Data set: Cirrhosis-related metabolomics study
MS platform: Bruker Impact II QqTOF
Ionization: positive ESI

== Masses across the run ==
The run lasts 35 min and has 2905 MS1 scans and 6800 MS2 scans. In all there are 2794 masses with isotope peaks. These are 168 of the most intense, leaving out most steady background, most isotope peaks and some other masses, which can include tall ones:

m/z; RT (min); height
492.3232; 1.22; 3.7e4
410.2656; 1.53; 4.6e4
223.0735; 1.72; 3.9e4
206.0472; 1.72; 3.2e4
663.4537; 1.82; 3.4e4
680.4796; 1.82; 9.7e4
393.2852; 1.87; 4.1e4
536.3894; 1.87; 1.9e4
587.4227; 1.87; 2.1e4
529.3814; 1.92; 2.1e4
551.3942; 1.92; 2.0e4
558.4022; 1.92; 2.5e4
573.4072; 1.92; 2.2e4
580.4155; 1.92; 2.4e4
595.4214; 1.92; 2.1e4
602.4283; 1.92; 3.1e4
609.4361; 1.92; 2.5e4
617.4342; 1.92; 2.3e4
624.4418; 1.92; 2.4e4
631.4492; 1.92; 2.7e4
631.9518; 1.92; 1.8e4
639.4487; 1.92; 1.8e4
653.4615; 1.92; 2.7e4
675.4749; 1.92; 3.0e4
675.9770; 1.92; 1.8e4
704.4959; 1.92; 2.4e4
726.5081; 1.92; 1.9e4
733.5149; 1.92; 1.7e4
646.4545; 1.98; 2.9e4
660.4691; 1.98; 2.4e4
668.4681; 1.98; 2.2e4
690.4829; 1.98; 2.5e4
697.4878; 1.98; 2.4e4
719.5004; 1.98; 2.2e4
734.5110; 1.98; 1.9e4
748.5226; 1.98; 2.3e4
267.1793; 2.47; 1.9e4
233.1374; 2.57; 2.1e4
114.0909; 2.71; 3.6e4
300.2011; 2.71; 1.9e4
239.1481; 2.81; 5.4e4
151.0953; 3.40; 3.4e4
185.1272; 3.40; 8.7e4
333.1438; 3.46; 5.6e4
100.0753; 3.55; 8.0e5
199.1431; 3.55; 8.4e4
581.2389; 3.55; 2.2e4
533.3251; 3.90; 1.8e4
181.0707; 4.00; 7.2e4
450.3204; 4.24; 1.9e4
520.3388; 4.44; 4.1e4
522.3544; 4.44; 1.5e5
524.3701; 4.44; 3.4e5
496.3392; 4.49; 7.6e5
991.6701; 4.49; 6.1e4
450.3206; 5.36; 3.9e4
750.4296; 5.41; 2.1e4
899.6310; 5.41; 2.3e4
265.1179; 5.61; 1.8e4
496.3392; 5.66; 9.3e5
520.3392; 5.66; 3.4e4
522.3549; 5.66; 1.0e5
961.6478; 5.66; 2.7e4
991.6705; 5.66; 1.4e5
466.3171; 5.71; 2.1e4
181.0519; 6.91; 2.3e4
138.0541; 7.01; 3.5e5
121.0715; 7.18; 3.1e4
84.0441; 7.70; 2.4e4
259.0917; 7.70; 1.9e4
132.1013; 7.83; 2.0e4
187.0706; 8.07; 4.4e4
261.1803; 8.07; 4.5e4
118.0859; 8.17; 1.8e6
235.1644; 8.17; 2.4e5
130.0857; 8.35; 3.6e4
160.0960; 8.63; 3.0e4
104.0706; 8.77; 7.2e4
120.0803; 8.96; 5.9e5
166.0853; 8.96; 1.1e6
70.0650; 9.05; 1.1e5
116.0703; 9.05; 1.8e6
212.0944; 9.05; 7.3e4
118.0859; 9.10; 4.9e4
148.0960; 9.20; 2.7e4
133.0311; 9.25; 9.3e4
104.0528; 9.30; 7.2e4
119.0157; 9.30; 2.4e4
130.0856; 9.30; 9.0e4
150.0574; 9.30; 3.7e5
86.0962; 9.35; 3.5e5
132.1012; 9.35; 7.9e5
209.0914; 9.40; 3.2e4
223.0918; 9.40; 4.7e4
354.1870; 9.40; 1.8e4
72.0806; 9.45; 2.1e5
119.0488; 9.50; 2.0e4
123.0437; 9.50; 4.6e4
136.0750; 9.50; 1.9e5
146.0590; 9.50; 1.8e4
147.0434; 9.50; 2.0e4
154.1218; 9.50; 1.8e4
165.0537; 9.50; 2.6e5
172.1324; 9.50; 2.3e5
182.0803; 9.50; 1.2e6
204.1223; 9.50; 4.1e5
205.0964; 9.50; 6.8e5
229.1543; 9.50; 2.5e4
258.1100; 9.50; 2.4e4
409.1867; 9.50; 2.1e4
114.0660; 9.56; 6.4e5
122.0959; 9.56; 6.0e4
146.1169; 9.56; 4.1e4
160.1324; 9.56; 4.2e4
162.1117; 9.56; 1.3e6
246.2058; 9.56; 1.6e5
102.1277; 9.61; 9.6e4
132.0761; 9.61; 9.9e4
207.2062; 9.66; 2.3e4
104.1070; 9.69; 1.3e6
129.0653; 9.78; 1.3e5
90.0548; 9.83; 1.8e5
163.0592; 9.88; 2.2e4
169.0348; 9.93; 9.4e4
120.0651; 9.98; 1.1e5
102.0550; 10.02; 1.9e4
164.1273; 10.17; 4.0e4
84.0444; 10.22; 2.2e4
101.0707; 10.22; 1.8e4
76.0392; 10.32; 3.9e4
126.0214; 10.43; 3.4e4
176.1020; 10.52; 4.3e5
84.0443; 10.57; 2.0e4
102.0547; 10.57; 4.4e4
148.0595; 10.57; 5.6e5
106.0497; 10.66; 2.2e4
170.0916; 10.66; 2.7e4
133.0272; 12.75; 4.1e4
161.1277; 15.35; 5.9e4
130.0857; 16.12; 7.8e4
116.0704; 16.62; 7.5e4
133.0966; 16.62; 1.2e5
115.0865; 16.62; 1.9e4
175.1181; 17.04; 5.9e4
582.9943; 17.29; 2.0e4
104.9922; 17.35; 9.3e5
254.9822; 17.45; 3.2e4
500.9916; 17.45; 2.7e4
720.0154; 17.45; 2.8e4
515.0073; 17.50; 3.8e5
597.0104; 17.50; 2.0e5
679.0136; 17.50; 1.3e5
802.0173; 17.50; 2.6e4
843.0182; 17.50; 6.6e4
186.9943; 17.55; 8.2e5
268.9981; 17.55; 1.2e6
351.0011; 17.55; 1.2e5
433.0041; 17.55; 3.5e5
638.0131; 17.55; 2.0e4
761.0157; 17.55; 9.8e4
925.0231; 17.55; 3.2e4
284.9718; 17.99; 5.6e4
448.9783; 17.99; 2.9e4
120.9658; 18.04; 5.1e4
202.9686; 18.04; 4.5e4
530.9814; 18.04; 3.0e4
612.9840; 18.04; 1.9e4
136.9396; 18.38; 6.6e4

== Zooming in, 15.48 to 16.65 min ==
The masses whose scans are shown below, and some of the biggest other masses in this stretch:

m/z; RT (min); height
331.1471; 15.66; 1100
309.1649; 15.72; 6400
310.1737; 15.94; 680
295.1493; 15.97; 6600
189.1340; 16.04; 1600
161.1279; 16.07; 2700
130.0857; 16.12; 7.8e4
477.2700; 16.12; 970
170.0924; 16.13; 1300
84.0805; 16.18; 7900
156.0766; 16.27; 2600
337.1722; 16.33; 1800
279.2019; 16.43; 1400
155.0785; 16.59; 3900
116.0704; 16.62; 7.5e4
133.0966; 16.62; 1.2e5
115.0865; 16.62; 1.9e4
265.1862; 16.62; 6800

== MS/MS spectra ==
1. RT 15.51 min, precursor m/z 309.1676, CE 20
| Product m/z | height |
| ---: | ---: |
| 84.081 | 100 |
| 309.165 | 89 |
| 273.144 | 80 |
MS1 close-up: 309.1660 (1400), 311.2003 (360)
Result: Ion formula C12H25N2O7+; adduct and structure open. This scan alone may not settle the call.
Peak assignments: 84.081: C5H10N+; 273.144: C12H21N2O5+; 309.165: C12H25N2O7+ precursor
Structure candidates for C12H24N2O7 [M+H]+, most likely first: fructosyl-lysine, NC(CCCCNCC(=O)C(O)C(O)C(O)CO)C(=O)O (27%); not listed (73%)

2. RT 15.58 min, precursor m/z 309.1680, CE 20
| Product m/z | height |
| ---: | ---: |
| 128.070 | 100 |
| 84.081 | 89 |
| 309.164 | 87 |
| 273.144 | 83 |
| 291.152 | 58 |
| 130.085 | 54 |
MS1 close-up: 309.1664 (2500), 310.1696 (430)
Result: Tentatively fructosyl-lysine, NC(CCCCNCC(=O)C(O)C(O)C(O)CO)C(=O)O or a related isomer (C12H24N2O7, [M+H]+).
Peak assignments: 84.081: C5H10N+; 128.070: C6H10NO2+; 130.085: C6H12NO2+; 273.144: C12H21N2O5+; 291.152: C12H23N2O6+; 309.164: C12H25N2O7+ precursor
Structure candidates for C12H24N2O7 [M+H]+, most likely first: fructosyl-lysine, NC(CCCCNCC(=O)C(O)C(O)C(O)CO)C(=O)O (38%); NCCCCC(NCC1(O)OCC(O)C(O)C1O)C(=O)O (4%); NC(CCCCNCC1(O)OCC(O)C(O)C1O)C(=O)O (3%); not listed (55%)

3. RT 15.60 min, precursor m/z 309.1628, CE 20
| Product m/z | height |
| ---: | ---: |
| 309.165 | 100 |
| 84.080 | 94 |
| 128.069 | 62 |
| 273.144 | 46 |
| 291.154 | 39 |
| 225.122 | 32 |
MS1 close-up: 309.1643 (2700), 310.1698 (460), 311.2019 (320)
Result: Ion formula C12H25N2O7+; adduct and structure open. This scan alone may not settle the call.
Peak assignments: 84.080: C5H10N+; 128.069: C6H10NO2+; 225.122: C11H17N2O3+; 273.144: C12H21N2O5+; 291.154: C12H23N2O6+; 309.165: C12H25N2O7+ precursor
Structure candidates for C12H24N2O7 [M+H]+, most likely first: fructosyl-lysine, NC(CCCCNCC(=O)C(O)C(O)C(O)CO)C(=O)O (25%); not listed (75%)

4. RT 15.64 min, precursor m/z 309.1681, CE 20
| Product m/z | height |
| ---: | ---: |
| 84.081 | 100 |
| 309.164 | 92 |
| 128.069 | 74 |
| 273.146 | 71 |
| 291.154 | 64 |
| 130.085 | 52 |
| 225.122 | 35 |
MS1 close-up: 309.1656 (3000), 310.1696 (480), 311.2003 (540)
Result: Tentatively fructosyl-lysine, NC(CCCCNCC(=O)C(O)C(O)C(O)CO)C(=O)O or a related isomer (C12H24N2O7, [M+H]+).
Peak assignments: 84.081: C5H10N+; 128.069: C6H10NO2+; 130.085: C6H12NO2+; 225.122: C11H17N2O3+; 273.146: C12H21N2O5+; 291.154: C12H23N2O6+; 309.164: C12H25N2O7+ precursor
Structure candidates for C12H24N2O7 [M+H]+, most likely first: fructosyl-lysine, NC(CCCCNCC(=O)C(O)C(O)C(O)CO)C(=O)O (38%); NCCCCC(NCC1(O)OCC(O)C(O)C1O)C(=O)O (4%); NC(CCCCNCC1(O)OCC(O)C(O)C1O)C(=O)O (3%); not listed (55%)

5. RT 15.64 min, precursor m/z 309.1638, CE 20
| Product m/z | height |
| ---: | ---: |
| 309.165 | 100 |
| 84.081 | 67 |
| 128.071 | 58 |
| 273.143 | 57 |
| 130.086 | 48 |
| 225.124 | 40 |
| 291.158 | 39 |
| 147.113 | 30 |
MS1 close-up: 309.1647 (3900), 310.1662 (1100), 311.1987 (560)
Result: Ion formula C12H25N2O7+; adduct and structure open. This scan alone may not settle the call.
Peak assignments: 84.081: C5H10N+; 128.071: C6H10NO2+; 130.086: C6H12NO2+; 147.113: C6H15N2O2+; 225.124: C11H17N2O3+; 273.143: C12H21N2O5+; 309.165: C12H25N2O7+ precursor
Structure candidates for C12H24N2O7 [M+H]+, most likely first: fructosyl-lysine, NC(CCCCNCC(=O)C(O)C(O)C(O)CO)C(=O)O (27%); not listed (73%)

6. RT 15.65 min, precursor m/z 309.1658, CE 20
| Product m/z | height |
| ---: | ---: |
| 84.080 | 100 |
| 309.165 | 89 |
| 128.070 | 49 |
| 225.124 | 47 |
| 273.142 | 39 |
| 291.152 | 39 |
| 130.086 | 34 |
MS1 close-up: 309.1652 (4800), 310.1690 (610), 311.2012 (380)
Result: Ion formula C12H25N2O7+; adduct and structure open. This scan alone may not settle the call.
Peak assignments: 84.080: C5H10N+; 128.070: C6H10NO2+; 130.086: C6H12NO2+; 225.124: C11H17N2O3+; 273.142: C12H21N2O5+; 291.152: C12H23N2O6+; 309.165: C12H25N2O7+ precursor
Structure candidates for C12H24N2O7 [M+H]+, most likely first: fructosyl-lysine, NC(CCCCNCC(=O)C(O)C(O)C(O)CO)C(=O)O (27%); not listed (73%)

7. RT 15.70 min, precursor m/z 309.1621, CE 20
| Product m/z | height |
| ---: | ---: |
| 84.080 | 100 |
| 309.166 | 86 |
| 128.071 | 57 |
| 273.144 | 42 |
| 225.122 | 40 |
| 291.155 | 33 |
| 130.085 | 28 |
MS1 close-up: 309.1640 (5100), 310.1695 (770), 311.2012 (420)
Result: Ion formula C12H25N2O7+; adduct and structure open. This scan alone may not settle the call.
Peak assignments: 84.080: C5H10N+; 128.071: C6H10NO2+; 130.085: C6H12NO2+; 225.122: C11H17N2O3+; 273.144: C12H21N2O5+; 291.155: C12H23N2O6+; 309.166: C12H25N2O7+ precursor
Structure candidates for C12H24N2O7 [M+H]+, most likely first: fructosyl-lysine, NC(CCCCNCC(=O)C(O)C(O)C(O)CO)C(=O)O (25%); not listed (75%)

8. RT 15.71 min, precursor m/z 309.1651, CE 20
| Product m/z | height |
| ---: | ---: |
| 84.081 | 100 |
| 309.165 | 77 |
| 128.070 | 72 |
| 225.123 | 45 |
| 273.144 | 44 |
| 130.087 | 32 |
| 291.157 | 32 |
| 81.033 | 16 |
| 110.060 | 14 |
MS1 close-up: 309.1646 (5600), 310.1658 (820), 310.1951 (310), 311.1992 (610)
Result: Ion formula C12H25N2O7+; adduct and structure open. This scan alone may not settle the call.
Peak assignments: 81.033: C5H5O+; 84.081: C5H10N+; 110.060: C6H8NO+; 128.070: C6H10NO2+; 130.087: C6H12NO2+; 225.123: C11H17N2O3+; 273.144: C12H21N2O5+; 291.157: C12H23N2O6+; 309.165: C12H25N2O7+ precursor
Structure candidates for C12H24N2O7 [M+H]+, most likely first: fructosyl-lysine, NC(CCCCNCC(=O)C(O)C(O)C(O)CO)C(=O)O (27%); not listed (73%)

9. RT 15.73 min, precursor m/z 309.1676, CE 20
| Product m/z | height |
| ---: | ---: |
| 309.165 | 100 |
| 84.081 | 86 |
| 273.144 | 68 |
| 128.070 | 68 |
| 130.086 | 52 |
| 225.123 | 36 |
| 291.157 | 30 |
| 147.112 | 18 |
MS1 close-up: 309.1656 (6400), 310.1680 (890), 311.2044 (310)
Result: Tentatively fructosyl-lysine, NC(CCCCNCC(=O)C(O)C(O)C(O)CO)C(=O)O or a related isomer (C12H24N2O7, [M+H]+).
Peak assignments: 84.081: C5H10N+; 128.070: C6H10NO2+; 130.086: C6H12NO2+; 147.112: C6H15N2O2+; 225.123: C11H17N2O3+; 273.144: C12H21N2O5+; 291.157: C12H23N2O6+; 309.165: C12H25N2O7+ precursor
Structure candidates for C12H24N2O7 [M+H]+, most likely first: fructosyl-lysine, NC(CCCCNCC(=O)C(O)C(O)C(O)CO)C(=O)O (38%); NCCCCC(NCC1(O)OCC(O)C(O)C1O)C(=O)O (4%); NC(CCCCNCC1(O)OCC(O)C(O)C1O)C(=O)O (3%); not listed (55%)

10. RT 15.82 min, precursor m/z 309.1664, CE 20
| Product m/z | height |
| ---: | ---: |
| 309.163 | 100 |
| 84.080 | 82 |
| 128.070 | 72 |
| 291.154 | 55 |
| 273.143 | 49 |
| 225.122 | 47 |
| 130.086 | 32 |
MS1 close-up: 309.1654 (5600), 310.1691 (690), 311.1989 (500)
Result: Tentatively fructosyl-lysine, NC(CCCCNCC(=O)C(O)C(O)C(O)CO)C(=O)O (C12H24N2O7, [M+H]+). Likely class: Carboxylic acids and derivatives.
Peak assignments: 84.080: C5H10N+; 128.070: C6H10NO2+; 130.086: C6H12NO2+; 225.122: C11H17N2O3+; 273.143: C12H21N2O5+; 291.154: C12H23N2O6+; 309.163: C12H25N2O7+ precursor
Structure candidates for C12H24N2O7 [M+H]+, most likely first: fructosyl-lysine, NC(CCCCNCC(=O)C(O)C(O)C(O)CO)C(=O)O (64%); NC(CCCCNC(C=O)C(O)C(O)C(O)CO)C(=O)O (4%); NC(CCCCNCC1(O)OCC(O)C(O)C1O)C(=O)O (3%); NCCCCC(NCC(=O)C(O)C(O)C(O)CO)C(=O)O (3%); not listed (26%)

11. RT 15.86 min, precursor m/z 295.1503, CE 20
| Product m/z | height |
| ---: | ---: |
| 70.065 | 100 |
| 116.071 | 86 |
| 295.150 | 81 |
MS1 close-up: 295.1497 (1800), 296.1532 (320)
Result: C11H23N2O7+; most likely C11H22N2O7 as [M+H]+. No structure assigned. This scan alone may not settle the call.
Peak assignments: 70.065: C4H8N+; 116.071: C5H10NO2+; 295.150: C11H23N2O7+ precursor

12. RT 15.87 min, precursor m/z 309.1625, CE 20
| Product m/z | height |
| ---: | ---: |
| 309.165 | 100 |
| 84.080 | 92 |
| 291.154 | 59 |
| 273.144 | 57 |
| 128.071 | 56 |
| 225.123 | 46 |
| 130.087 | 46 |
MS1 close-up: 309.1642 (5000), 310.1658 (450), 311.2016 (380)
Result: Ion formula C12H25N2O7+; adduct and structure open. This scan alone may not settle the call.
Peak assignments: 84.080: C5H10N+; 128.071: C6H10NO2+; 130.087: C6H12NO2+; 225.123: C11H17N2O3+; 273.144: C12H21N2O5+; 291.154: C12H23N2O6+; 309.165: C12H25N2O7+ precursor
Structure candidates for C12H24N2O7 [M+H]+, most likely first: fructosyl-lysine, NC(CCCCNCC(=O)C(O)C(O)C(O)CO)C(=O)O (25%); not listed (75%)

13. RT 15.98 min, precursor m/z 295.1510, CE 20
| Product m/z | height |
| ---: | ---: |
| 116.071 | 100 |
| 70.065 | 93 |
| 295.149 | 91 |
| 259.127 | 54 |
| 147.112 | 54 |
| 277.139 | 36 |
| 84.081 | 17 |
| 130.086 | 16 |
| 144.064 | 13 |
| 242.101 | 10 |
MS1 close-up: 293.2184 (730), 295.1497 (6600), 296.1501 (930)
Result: Tentative composition C11H23N2O7+.
Peak assignments: 70.065: C4H8N+; 84.081: C5H10N+; 116.071: C5H10NO2+; 130.086: C6H12NO2+; 144.064: C6H10NO3+; 147.112: C6H15N2O2+; 242.101: C11H16NO5+; 259.127: C11H19N2O5+; 277.139: C11H21N2O6+; 295.149: C11H23N2O7+ precursor

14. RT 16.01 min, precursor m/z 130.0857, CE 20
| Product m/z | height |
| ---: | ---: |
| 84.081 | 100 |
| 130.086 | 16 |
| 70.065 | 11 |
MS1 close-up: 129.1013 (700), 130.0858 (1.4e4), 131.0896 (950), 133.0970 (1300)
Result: C6H12NO2+; most likely C6H11NO2 as [M+H]+. No structure assigned. Likely class: Carboxylic acids and derivatives.
Peak assignments: 70.065: C4H8N+; 84.081: C5H10N+; 130.086: C6H12NO2+ precursor

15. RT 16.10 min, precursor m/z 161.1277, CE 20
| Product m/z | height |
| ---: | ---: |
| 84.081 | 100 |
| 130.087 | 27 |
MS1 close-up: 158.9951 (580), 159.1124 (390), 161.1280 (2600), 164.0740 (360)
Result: Ion formula C7H17N2O2+; adduct and structure open. Likely class: Carboxylic acids and derivatives.
Peak assignments: 84.081: C5H10N+; 130.087: C6H12NO2+

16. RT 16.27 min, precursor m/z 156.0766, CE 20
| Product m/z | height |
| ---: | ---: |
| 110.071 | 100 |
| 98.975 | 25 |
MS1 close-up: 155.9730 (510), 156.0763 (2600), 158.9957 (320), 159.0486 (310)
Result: Tentatively histidine, NC(Cc1c[nH]cn1)C(=O)O (C6H9N3O2, [M+H]+).
Peak assignments: 110.071: C5H8N3+
Structure candidates for C6H9N3O2 [M+H]+, most likely first: histidine, NC(Cc1c[nH]cn1)C(=O)O (69%); not listed (31%)

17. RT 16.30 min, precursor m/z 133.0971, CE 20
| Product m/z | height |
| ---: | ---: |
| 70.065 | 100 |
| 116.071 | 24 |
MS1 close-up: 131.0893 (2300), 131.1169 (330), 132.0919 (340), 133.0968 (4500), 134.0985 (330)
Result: Tentatively Ornithine, NCCCC(N)C(=O)O (C5H12N2O2, [M+H]+). Likely class: Carboxylic acids and derivatives.
Peak assignments: 70.065: C4H8N+; 116.071: C5H10NO2+
Structure candidates for C5H12N2O2 [M+H]+, most likely first: Ornithine, NCCCC(N)C(=O)O (67%); not listed (33%)

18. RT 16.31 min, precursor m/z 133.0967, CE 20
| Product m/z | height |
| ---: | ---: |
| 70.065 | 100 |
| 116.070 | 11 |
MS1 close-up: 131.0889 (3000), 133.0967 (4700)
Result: Likely Ornithine, NCCCC(N)C(=O)O (C5H12N2O2, [M+H]+).
Peak assignments: 70.065: C4H8N+; 116.070: C5H10NO2+
Structure candidates for C5H12N2O2 [M+H]+, most likely first: Ornithine, NCCCC(N)C(=O)O (83%); not listed (17%)

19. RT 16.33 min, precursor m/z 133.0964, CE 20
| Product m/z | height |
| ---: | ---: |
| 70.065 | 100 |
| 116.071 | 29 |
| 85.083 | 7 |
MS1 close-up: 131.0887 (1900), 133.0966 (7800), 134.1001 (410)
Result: Tentatively Ornithine, NCCCC(N)C(=O)O (C5H12N2O2, [M+H]+).
Peak assignments: 70.065: C4H8N+; 116.071: C5H10NO2+
Structure candidates for C5H12N2O2 [M+H]+, most likely first: Ornithine, NCCCC(N)C(=O)O (67%); not listed (33%)

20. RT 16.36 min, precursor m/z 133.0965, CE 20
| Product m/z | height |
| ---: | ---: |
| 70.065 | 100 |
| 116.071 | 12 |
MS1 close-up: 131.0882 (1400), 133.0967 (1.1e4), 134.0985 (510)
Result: Tentatively Ornithine, NCCCC(N)C(=O)O (C5H12N2O2, [M+H]+). Likely class: Carboxylic acids and derivatives.
Peak assignments: 70.065: C4H8N+; 116.071: C5H10NO2+
Structure candidates for C5H12N2O2 [M+H]+, most likely first: Ornithine, NCCCC(N)C(=O)O (67%); not listed (33%)

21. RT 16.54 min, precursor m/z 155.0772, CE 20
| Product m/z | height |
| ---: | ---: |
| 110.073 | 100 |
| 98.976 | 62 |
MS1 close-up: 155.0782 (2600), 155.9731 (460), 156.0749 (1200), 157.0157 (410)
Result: This mass peaks at the same time as that of scan 18, and together they fit one molecule, C5H12N2O2, as [M+H]+ there and [M+Na]+ here. That would make the ion C5H12N2NaO2+.

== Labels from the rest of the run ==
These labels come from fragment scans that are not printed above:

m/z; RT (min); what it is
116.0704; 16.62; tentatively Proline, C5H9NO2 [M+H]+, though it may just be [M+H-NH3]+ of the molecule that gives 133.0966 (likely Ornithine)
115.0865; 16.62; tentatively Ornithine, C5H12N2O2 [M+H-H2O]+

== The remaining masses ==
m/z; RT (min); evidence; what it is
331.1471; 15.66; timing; probably [M+Na]+ of the molecule that gives 309.1649 (tentatively fructosyl-lysine or an isomer)
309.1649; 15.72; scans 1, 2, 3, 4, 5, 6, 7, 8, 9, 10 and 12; tentatively fructosyl-lysine or an isomer, C12H24N2O7 [M+H]+
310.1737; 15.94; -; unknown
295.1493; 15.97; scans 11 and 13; probably C11H22N2O7 [M+H]+
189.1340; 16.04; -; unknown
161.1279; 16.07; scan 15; C7H17N2O2+
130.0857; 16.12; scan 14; probably C6H11NO2 [M+H]+
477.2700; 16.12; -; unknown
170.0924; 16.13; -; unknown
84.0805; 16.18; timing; probably an in-source fragment of the molecule that gives 130.0857 (C6H11NO2)
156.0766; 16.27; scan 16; tentatively histidine, C6H9N3O2 [M+H]+
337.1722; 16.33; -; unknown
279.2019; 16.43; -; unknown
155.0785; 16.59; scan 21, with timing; probably [M+Na]+ of the molecule that gives 133.0966 (likely Ornithine)
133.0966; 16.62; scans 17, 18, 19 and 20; likely Ornithine, C5H12N2O2 [M+H]+
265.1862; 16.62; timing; probably [2M+H]+ of the molecule that gives 133.0966 (likely Ornithine)

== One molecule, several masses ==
- At 15.72 min, 2 masses probably come from one molecule, tentatively fructosyl-lysine or an isomer (C12H24N2O7): 309.1649 [M+H]+ and 331.1471 [M+Na]+.
- At 16.12 min, 2 masses probably come from one molecule, C6H11NO2: 130.0857 [M+H]+ and 84.0805 fragment.
- At 16.62 min, 3 masses probably come from one molecule, likely Ornithine (C5H12N2O2): 133.0966 [M+H]+, 155.0785 [M+Na]+ and 265.1862 [2M+H]+.